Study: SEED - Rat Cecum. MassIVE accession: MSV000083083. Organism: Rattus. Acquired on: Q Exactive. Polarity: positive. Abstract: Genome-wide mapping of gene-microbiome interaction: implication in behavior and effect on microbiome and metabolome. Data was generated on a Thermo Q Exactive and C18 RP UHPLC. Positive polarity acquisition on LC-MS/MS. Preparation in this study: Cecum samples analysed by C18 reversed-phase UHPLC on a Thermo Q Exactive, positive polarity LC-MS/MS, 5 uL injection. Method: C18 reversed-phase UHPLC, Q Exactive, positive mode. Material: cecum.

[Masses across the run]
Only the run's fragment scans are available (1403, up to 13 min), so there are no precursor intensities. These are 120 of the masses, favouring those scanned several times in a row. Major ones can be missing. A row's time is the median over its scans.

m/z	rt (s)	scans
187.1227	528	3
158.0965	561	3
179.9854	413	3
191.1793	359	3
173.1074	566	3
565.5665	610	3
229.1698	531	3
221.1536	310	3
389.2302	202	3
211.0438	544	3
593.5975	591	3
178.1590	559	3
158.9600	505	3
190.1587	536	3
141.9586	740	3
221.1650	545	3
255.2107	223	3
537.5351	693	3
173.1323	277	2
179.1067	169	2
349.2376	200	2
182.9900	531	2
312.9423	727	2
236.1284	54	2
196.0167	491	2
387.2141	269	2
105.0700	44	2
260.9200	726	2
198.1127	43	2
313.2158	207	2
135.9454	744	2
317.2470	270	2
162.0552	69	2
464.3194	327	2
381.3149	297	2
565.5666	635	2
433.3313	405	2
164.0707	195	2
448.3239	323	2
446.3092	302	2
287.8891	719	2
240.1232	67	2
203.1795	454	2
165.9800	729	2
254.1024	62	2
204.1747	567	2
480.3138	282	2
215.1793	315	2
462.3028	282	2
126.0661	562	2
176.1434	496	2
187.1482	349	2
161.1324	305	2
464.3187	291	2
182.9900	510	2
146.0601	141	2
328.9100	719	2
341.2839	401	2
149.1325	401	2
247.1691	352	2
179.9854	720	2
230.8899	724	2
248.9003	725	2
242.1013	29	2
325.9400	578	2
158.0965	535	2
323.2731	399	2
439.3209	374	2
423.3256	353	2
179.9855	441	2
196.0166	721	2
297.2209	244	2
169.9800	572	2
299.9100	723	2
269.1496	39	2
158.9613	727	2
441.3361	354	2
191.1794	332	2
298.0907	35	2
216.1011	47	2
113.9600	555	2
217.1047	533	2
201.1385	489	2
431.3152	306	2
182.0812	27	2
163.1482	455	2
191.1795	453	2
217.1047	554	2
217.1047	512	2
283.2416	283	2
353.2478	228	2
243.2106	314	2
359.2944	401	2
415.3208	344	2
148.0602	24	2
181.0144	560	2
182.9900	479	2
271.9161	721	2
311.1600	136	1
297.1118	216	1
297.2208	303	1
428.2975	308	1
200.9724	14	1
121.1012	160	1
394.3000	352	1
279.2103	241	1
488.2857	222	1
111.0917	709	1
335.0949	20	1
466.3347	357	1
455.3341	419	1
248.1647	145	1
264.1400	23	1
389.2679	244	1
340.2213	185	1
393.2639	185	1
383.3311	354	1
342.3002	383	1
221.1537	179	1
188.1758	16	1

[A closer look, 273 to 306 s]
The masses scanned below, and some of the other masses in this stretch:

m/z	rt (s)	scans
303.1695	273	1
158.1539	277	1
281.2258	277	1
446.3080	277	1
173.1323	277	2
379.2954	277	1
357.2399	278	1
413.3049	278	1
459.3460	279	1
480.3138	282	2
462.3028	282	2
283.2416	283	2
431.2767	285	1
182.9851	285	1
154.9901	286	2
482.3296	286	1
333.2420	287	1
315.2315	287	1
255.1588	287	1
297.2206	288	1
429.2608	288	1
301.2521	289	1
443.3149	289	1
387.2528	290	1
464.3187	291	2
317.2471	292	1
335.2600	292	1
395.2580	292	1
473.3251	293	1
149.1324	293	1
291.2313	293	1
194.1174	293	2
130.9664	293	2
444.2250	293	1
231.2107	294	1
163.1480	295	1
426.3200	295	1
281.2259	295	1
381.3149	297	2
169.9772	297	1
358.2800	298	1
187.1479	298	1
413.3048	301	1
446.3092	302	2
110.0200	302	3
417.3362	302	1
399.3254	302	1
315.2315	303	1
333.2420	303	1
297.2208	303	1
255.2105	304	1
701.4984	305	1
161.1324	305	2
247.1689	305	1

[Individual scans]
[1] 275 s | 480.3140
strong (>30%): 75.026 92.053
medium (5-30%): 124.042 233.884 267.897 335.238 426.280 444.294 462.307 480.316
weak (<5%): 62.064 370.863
[M+H]+ of C27H45NO4S; a weak lead is CSCCNC(=O)CCC(C)C1CCC2C3C(=O)CC4CC(O)CCC4(C)C3CC(O)C12C or something close to it. Class: Steroids and steroid derivatives.
Peak assignments:
- m/z 480.316 C27H46NO4S+ precursor
- m/z 444.294 C27H42NO2S+ loss of 2 H2O
- m/z 124.042 C3H10NO2S+
- m/z 92.053 C3H10NS+
- m/z 75.026 C3H7S+
Structure candidates for C27H45NO4S [M+H]+, most likely first:
- CSCCNC(=O)CCC(C)C1CCC2C3C(=O)CC4CC(O)CCC4(C)C3CC(O)C12C 32%
- something else 68%

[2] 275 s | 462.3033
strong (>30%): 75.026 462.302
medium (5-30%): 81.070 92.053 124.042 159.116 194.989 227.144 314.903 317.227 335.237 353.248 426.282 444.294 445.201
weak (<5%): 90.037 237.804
Appears at about the same time as scan 1, and the two masses fit one molecule, C27H45NO4S, as [M+H]+ there and [M+H-H2O]+ here. Tentatively CSCCNC(=O)CCC(C)C1CCC2C3C(=O)CC4CC(O)CCC4(C)C3CC(O)C12C (C27H45NO4S, [M+H-H2O]+).
Peak assignments:
- m/z 462.302 C27H44NO3S+ precursor
- m/z 444.294 C27H42NO2S+ loss of H2O
- m/z 426.282 C27H40NOS+ loss of 2 H2O
- m/z 353.248 C24H33O2+
- m/z 335.237 C24H31O+
- m/z 317.227 C24H29+
- m/z 227.144 C16H19O+
- m/z 159.116 C12H15+
- m/z 124.042 C3H10NO2S+
- m/z 92.053 C3H10NS+
- m/z 90.037 C3H8NS+
- m/z 81.070 C6H9+
- m/z 75.026 C3H7S+
Structure candidates for C27H45NO4S [M+H-H2O]+, most likely first:
- CSCCNC(=O)CCC(C)C1CCC2C3C(=O)CC4CC(O)CCC4(C)C3CC(O)C12C 56%
- something else 44%

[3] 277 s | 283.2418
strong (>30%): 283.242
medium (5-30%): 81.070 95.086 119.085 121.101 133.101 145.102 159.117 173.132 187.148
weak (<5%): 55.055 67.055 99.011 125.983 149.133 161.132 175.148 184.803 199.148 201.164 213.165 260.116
Ion formula probably C21H31+.
Peak assignments:
- m/z 283.242 C21H31+ precursor
- m/z 213.165 C16H21+ loss of C5H10
- m/z 201.164 C15H21+ loss of C6H10
- m/z 199.148 C15H19+ loss of C6H12
- m/z 187.148 C14H19+ loss of C7H12
- m/z 175.148 C13H19+
- m/z 173.132 C13H17+
- m/z 161.132 C12H17+
- m/z 159.117 C12H15+
- m/z 149.133 C11H17+
- m/z 145.102 C11H13+
- m/z 133.101 C10H13+
- m/z 121.101 C9H13+
- m/z 119.085 C9H11+
- m/z 95.086 C7H11+
- m/z 81.070 C6H9+
- m/z 67.055 C5H7+
- m/z 55.055 C4H7+
Structure candidates for C21H30 [M+H]+, most likely first:
- C=C1CCC(=CC=C2CCCC3(C)C(C)CCC23)C(=C)C1 8%
- C=C1CCC(C)CC1=CC=C1CCCC2(C)C(=C)CCC12 8%
- C=C1CCC2=C(C1)CC(C)C1C2CCC2(C)C(=C)CCC12 7%
- something else 77%

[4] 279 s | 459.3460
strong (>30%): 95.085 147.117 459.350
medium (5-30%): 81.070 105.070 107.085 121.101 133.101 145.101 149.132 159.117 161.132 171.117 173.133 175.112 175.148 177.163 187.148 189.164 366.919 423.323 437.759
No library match. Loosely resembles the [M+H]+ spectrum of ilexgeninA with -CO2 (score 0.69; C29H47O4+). Tentative formulas, best first: C29H47O4+ 0.78. If C29H47O4+: assigned ions: 189.164 C14H21+, 187.148 C14H19+, 175.148 C13H19+, 175.112 C12H15O+, 173.133 C13H17+, 171.117 C13H15+, 161.132 C12H17+, 159.117 C12H15+, 149.132 C11H17+, 147.117 C11H15+, 145.101 C11H13+, 133.101 C10H13+, 121.101 C9H13+, 107.085 C8H11+, 105.070 C8H9+, 95.085 C7H11+, 81.070 C6H9+.

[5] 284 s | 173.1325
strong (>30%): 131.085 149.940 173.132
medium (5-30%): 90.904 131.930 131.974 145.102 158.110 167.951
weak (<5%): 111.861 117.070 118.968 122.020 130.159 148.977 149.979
Composition C13H17+; not identified further. A better scan would help confirm this.

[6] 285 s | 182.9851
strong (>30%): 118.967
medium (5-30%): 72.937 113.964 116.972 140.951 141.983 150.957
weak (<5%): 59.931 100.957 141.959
Likely inorganic or metal-containing ion.

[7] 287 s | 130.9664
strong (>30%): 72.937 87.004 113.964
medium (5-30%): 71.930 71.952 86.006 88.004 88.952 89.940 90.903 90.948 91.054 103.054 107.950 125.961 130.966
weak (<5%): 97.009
Likely inorganic or metal-containing ion.

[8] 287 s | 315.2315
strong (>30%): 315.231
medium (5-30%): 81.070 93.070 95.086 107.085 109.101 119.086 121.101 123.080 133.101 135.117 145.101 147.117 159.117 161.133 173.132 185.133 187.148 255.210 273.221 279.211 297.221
Composition C21H31O2+; not identified further. Class: Steroids and steroid derivatives.
Peak assignments:
- m/z 315.231 C21H31O2+ precursor
- m/z 297.221 C21H29O+ loss of H2O
- m/z 279.211 C21H27+ loss of 2 H2O
- m/z 273.221 C19H29O+ loss of C2H2O
- m/z 255.210 C19H27+ loss of C2H4O2
- m/z 187.148 C14H19+
- m/z 185.133 C14H17+
- m/z 173.132 C13H17+
- m/z 161.133 C12H17+
- m/z 159.117 C12H15+
- m/z 147.117 C11H15+
- m/z 145.101 C11H13+
- m/z 135.117 C10H15+
- m/z 133.101 C10H13+
- m/z 123.080 C8H11O+
- m/z 121.101 C9H13+
- m/z 119.086 C9H11+
- m/z 109.101 C8H13+
- m/z 107.085 C8H11+
- m/z 95.086 C7H11+
- m/z 93.070 C7H9+
- m/z 81.070 C6H9+

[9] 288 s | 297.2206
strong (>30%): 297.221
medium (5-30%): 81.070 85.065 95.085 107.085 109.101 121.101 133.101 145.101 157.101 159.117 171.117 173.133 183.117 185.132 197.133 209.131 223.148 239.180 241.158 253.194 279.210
Composition C21H29O+; not identified further. Class: Steroids and steroid derivatives.
Peak assignments:
- m/z 297.221 C21H29O+ precursor
- m/z 279.210 C21H27+ loss of H2O
- m/z 253.194 C19H25+ loss of C2H4O
- m/z 241.158 C17H21O+ loss of C4H8
- m/z 239.180 C18H23+ loss of C3H6O
- m/z 223.148 C17H19+ loss of C4H10O
- m/z 209.131 C16H17+ loss of C5H12O
- m/z 197.133 C15H17+
- m/z 185.132 C14H17+
- m/z 183.117 C14H15+
- m/z 173.133 C13H17+
- m/z 171.117 C13H15+
- m/z 159.117 C12H15+
- m/z 157.101 C12H13+
- m/z 145.101 C11H13+
- m/z 133.101 C10H13+
- m/z 121.101 C9H13+
- m/z 109.101 C8H13+
- m/z 107.085 C8H11+
- m/z 95.085 C7H11+
- m/z 85.065 C5H9O+
- m/z 81.070 C6H9+

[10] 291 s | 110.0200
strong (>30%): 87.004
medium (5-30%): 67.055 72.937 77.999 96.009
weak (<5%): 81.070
Likely inorganic or metal-containing ion. A better scan would help confirm this.

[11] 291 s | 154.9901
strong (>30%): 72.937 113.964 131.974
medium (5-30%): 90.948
Likely inorganic or metal-containing ion.

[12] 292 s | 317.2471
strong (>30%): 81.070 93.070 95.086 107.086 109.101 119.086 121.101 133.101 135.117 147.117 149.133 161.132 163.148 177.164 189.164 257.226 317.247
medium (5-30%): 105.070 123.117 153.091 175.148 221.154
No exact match. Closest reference: Lithocholic acid, CC(CCC(=O)O)C1CCC2C3CCC4CC(O)CCC4(C)C3CCC12C ([M+H-H2O]+ 359.2945), shifted by -42.0470 (-C3H6). Ion formula C21H33O2+. The scaffold is a hypothesis.
Peak assignments:
- m/z 317.247 C21H33O2+ precursor
- m/z 189.164 C14H21+
- m/z 177.164 C13H21+
- m/z 175.148 C13H19+
- m/z 163.148 C12H19+
- m/z 161.132 C12H17+
- m/z 153.091 C9H13O2+
- m/z 149.133 C11H17+
- m/z 147.117 C11H15+
- m/z 135.117 C10H15+
- m/z 133.101 C10H13+
- m/z 123.117 C9H15+
- m/z 121.101 C9H13+
- m/z 119.086 C9H11+
- m/z 109.101 C8H13+
- m/z 107.086 C8H11+
- m/z 105.070 C8H9+
- m/z 95.086 C7H11+
- m/z 93.070 C7H9+
- m/z 81.070 C6H9+

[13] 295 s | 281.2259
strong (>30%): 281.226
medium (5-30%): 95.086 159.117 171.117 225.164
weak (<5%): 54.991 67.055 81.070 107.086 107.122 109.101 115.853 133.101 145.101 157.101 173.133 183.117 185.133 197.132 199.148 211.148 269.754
Composition C21H29+; not identified further.
Peak assignments:
- m/z 281.226 C21H29+ precursor
- m/z 225.164 C17H21+ loss of C4H8
- m/z 211.148 C16H19+ loss of C5H10
- m/z 199.148 C15H19+ loss of C6H10
- m/z 197.132 C15H17+ loss of C6H12
- m/z 185.133 C14H17+ loss of C7H12
- m/z 183.117 C14H15+ loss of C7H14
- m/z 173.133 C13H17+
- m/z 171.117 C13H15+
- m/z 159.117 C12H15+
- m/z 157.101 C12H13+
- m/z 145.101 C11H13+
- m/z 133.101 C10H13+
- m/z 109.101 C8H13+
- m/z 107.086 C8H11+
- m/z 95.086 C7H11+
- m/z 81.070 C6H9+
- m/z 67.055 C5H7+

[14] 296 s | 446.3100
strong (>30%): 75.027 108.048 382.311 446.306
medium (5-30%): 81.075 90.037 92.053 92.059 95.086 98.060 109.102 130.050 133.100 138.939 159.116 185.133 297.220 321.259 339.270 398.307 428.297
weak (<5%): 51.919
Ion formula probably C27H44NO2S+. A better scan would help confirm this.
Peak assignments:
- m/z 446.306 C27H44NO2S+ precursor
- m/z 428.297 C27H42NOS+ loss of H2O
- m/z 382.311 C26H40NO+ loss of CH4OS
- m/z 185.133 C14H17+
- m/z 159.116 C12H15+
- m/z 133.100 C10H13+
- m/z 109.102 C8H13+
- m/z 108.048 C3H10NOS+
- m/z 98.060 C5H8NO+
- m/z 95.086 C7H11+
- m/z 92.053 C3H10NS+
- m/z 90.037 C3H8NS+
- m/z 75.027 C3H7S+
Structure candidates, most likely first:
- CSCCNC(=O)CCC(C)C1CCC2C3C(O)C(O)C4CC(O)CCC4(C)C3CCC12C as [M+H-2H2O]+ 9%
- CSCCNC(=O)CCC(C)C1CCC2C3C(O)CC4CC(=O)CCC4(C)C3CCC12C as [M+H-H2O]+ (in silico) 3%
- something else 88%

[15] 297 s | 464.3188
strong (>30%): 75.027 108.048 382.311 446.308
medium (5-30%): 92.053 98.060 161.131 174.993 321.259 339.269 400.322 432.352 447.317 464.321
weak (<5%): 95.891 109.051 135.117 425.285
Ion formula probably C27H46NO3S+. Another ion of the same compound would help confirm this.
Peak assignments:
- m/z 464.321 C27H46NO3S+ precursor
- m/z 446.308 C27H44NO2S+ loss of H2O
- m/z 400.322 C26H42NO2+ loss of CH4OS
- m/z 382.311 C26H40NO+
- m/z 339.269 C24H35O+
- m/z 321.259 C24H33+
- m/z 135.117 C10H15+
- m/z 108.048 C3H10NOS+
- m/z 98.060 C5H8NO+
- m/z 92.053 C3H10NS+
- m/z 75.027 C3H7S+

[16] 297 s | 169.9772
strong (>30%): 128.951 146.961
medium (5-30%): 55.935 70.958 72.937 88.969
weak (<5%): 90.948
Likely inorganic or metal-containing ion.

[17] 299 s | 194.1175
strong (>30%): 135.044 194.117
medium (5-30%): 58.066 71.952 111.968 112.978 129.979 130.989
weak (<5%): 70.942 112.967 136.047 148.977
Likely formula C11H16NO2 ([M]+, ion C11H16NO2+).
Peak assignments:
- m/z 194.117 C11H16NO2+ precursor
- m/z 135.044 C8H7O2+ loss of C3H9N
- m/z 58.066 C3H8N+
Structure candidates for C11H16NO2 [M]+, most likely first:
- (4-carboxyphenyl)methyl-trimethylazanium, C[N+](C)(C)Cc1ccc(C(=O)O)cc1 48%
- (3-carboxyphenyl)methyl-trimethylazanium, C[N+](C)(C)Cc1cccc(C(=O)O)c1 3%
- something else 49%

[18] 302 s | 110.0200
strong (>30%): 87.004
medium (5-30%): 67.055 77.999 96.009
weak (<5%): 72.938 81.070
Likely inorganic or metal-containing ion. A better scan would help confirm this.

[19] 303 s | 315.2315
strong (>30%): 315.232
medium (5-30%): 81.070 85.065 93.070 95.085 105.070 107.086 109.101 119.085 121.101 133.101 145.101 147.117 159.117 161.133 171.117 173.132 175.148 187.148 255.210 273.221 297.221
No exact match. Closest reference: pregnenolone, CC(=O)C1CCC2C3CC=C4CC(O)CCC4(C)C3CCC12C ([M+H-H2O]+ 299.2369), shifted by +15.9949 (+O). That gives C21H31O2+. Most simply an extra oxygen (hydroxylated or oxidized form), position undetermined. The formula is firmer than the structure.
Peak assignments:
- m/z 315.232 C21H31O2+ precursor
- m/z 297.221 C21H29O+ loss of H2O
- m/z 273.221 C19H29O+ loss of C2H2O
- m/z 255.210 C19H27+ loss of C2H4O2
- m/z 187.148 C14H19+
- m/z 175.148 C13H19+
- m/z 173.132 C13H17+
- m/z 171.117 C13H15+
- m/z 161.133 C12H17+
- m/z 159.117 C12H15+
- m/z 147.117 C11H15+
- m/z 145.101 C11H13+
- m/z 133.101 C10H13+
- m/z 121.101 C9H13+
- m/z 119.085 C9H11+
- m/z 109.101 C8H13+
- m/z 107.086 C8H11+
- m/z 105.070 C8H9+
- m/z 95.085 C7H11+
- m/z 93.070 C7H9+
- m/z 85.065 C5H9O+
- m/z 81.070 C6H9+

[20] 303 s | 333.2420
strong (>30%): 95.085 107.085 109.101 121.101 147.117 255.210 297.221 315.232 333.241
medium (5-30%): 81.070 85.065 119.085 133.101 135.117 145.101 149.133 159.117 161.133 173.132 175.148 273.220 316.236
Composition C21H33O3+; not identified further.
Peak assignments:
- m/z 333.241 C21H33O3+ precursor
- m/z 315.232 C21H31O2+ loss of H2O
- m/z 297.221 C21H29O+ loss of 2 H2O
- m/z 273.220 C19H29O+ loss of C2H4O2
- m/z 255.210 C19H27+ loss of C2H6O3
- m/z 175.148 C13H19+
- m/z 173.132 C13H17+
- m/z 161.133 C12H17+
- m/z 159.117 C12H15+
- m/z 149.133 C11H17+
- m/z 147.117 C11H15+
- m/z 145.101 C11H13+
- m/z 135.117 C10H15+
- m/z 133.101 C10H13+
- m/z 121.101 C9H13+
- m/z 119.085 C9H11+
- m/z 109.101 C8H13+
- m/z 107.085 C8H11+
- m/z 95.085 C7H11+
- m/z 85.065 C5H9O+
- m/z 81.070 C6H9+

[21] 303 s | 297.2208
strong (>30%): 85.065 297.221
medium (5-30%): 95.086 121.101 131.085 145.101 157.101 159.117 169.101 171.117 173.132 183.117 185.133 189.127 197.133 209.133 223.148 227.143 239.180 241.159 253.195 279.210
Composition C21H29O+; not identified further. Class: Steroids and steroid derivatives.
Peak assignments:
- m/z 297.221 C21H29O+ precursor
- m/z 279.210 C21H27+ loss of H2O
- m/z 253.195 C19H25+ loss of C2H4O
- m/z 241.159 C17H21O+ loss of C4H8
- m/z 239.180 C18H23+ loss of C3H6O
- m/z 227.143 C16H19O+ loss of C5H10
- m/z 223.148 C17H19+ loss of C4H10O
- m/z 209.133 C16H17+ loss of C5H12O
- m/z 197.133 C15H17+
- m/z 189.127 C13H17O+
- m/z 185.133 C14H17+
- m/z 183.117 C14H15+
- m/z 173.132 C13H17+
- m/z 171.117 C13H15+
- m/z 169.101 C13H13+
- m/z 159.117 C12H15+
- m/z 157.101 C12H13+
- m/z 145.101 C11H13+
- m/z 131.085 C10H11+
- m/z 121.101 C9H13+
- m/z 95.086 C7H11+
- m/z 85.065 C5H9O+

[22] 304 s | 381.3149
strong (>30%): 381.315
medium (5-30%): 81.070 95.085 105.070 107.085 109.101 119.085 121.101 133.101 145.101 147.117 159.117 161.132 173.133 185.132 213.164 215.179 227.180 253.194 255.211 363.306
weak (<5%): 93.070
Composition C27H41O+; not identified further. Class: Steroids and steroid derivatives. May be an in-source fragment.
Peak assignments:
- m/z 381.315 C27H41O+ precursor
- m/z 255.211 C19H27+
- m/z 227.180 C17H23+
- m/z 215.179 C16H23+
- m/z 213.164 C16H21+
- m/z 185.132 C14H17+
- m/z 173.133 C13H17+
- m/z 161.132 C12H17+
- m/z 159.117 C12H15+
- m/z 147.117 C11H15+
- m/z 145.101 C11H13+
- m/z 133.101 C10H13+
- m/z 121.101 C9H13+
- m/z 119.085 C9H11+
- m/z 109.101 C8H13+
- m/z 107.085 C8H11+
- m/z 105.070 C8H9+
- m/z 95.085 C7H11+
- m/z 93.070 C7H9+
- m/z 81.070 C6H9+

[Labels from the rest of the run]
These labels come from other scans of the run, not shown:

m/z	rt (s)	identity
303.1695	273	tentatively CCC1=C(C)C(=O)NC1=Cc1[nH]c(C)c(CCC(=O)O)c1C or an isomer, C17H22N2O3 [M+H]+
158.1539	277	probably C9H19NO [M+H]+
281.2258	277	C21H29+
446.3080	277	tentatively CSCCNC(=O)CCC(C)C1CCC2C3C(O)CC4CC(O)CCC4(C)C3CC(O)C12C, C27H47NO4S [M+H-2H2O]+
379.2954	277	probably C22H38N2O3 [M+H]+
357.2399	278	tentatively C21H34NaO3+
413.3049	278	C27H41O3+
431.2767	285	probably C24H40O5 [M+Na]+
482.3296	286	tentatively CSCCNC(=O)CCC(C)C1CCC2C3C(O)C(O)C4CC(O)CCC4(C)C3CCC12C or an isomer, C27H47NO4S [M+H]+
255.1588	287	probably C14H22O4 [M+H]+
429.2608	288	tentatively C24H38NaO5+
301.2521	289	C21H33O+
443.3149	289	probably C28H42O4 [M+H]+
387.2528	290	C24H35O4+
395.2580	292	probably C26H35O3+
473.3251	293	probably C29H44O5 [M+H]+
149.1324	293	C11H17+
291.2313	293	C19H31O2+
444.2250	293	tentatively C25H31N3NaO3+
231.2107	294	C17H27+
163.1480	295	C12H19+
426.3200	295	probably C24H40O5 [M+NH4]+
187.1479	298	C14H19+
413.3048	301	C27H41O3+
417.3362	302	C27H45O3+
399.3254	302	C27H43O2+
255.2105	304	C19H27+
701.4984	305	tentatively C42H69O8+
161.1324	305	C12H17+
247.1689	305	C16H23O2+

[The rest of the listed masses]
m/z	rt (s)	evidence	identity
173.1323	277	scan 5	probably C13H17+
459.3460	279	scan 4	unknown
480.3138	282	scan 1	tentatively CSCCNC(=O)CCC(C)C1CCC2C3C(=O)CC4CC(O)CCC4(C)C3CC(O)C12C or an isomer, C27H45NO4S [M+H]+
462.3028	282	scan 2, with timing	probably [M+H-H2O]+ of the molecule that gives 480.3138 (C27H45NO4S)
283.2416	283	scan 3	tentatively C21H31+
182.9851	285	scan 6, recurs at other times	probably an inorganic or metal-containing ion (perhaps background, or a peak's tail)
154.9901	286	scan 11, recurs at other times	probably an inorganic or metal-containing ion (perhaps background, or a peak's tail)
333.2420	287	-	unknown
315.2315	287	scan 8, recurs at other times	C21H31O2+ (perhaps background, or a peak's tail)
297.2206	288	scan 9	C21H29O+
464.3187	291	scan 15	tentatively C27H46NO3S+
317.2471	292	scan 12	C21H33O2+
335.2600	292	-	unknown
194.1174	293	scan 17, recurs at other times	probably C11H16NO2 [M]+ (perhaps background, or a peak's tail)
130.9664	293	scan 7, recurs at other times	probably an inorganic or metal-containing ion (perhaps background, or a peak's tail)
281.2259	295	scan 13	C21H29+
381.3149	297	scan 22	C27H41O+
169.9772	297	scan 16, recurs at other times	probably an inorganic or metal-containing ion (perhaps background, or a peak's tail)
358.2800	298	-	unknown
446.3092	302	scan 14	tentatively C27H44NO2S+
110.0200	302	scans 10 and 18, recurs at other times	probably an inorganic or metal-containing ion (perhaps background, or a peak's tail)
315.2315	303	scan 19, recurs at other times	C21H31O2+ (perhaps background, or a peak's tail)
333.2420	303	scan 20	C21H33O3+
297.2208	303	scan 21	C21H29O+

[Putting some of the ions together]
- At 282 s, 2 masses probably come from one molecule, tentatively CSCCNC(=O)CCC(C)C1CCC2C3C(=O)CC4CC(O)CCC4(C)C3CC(O)C12C or an isomer (C27H45NO4S): 480.3138 [M+H]+ and 462.3028 [M+H-H2O]+.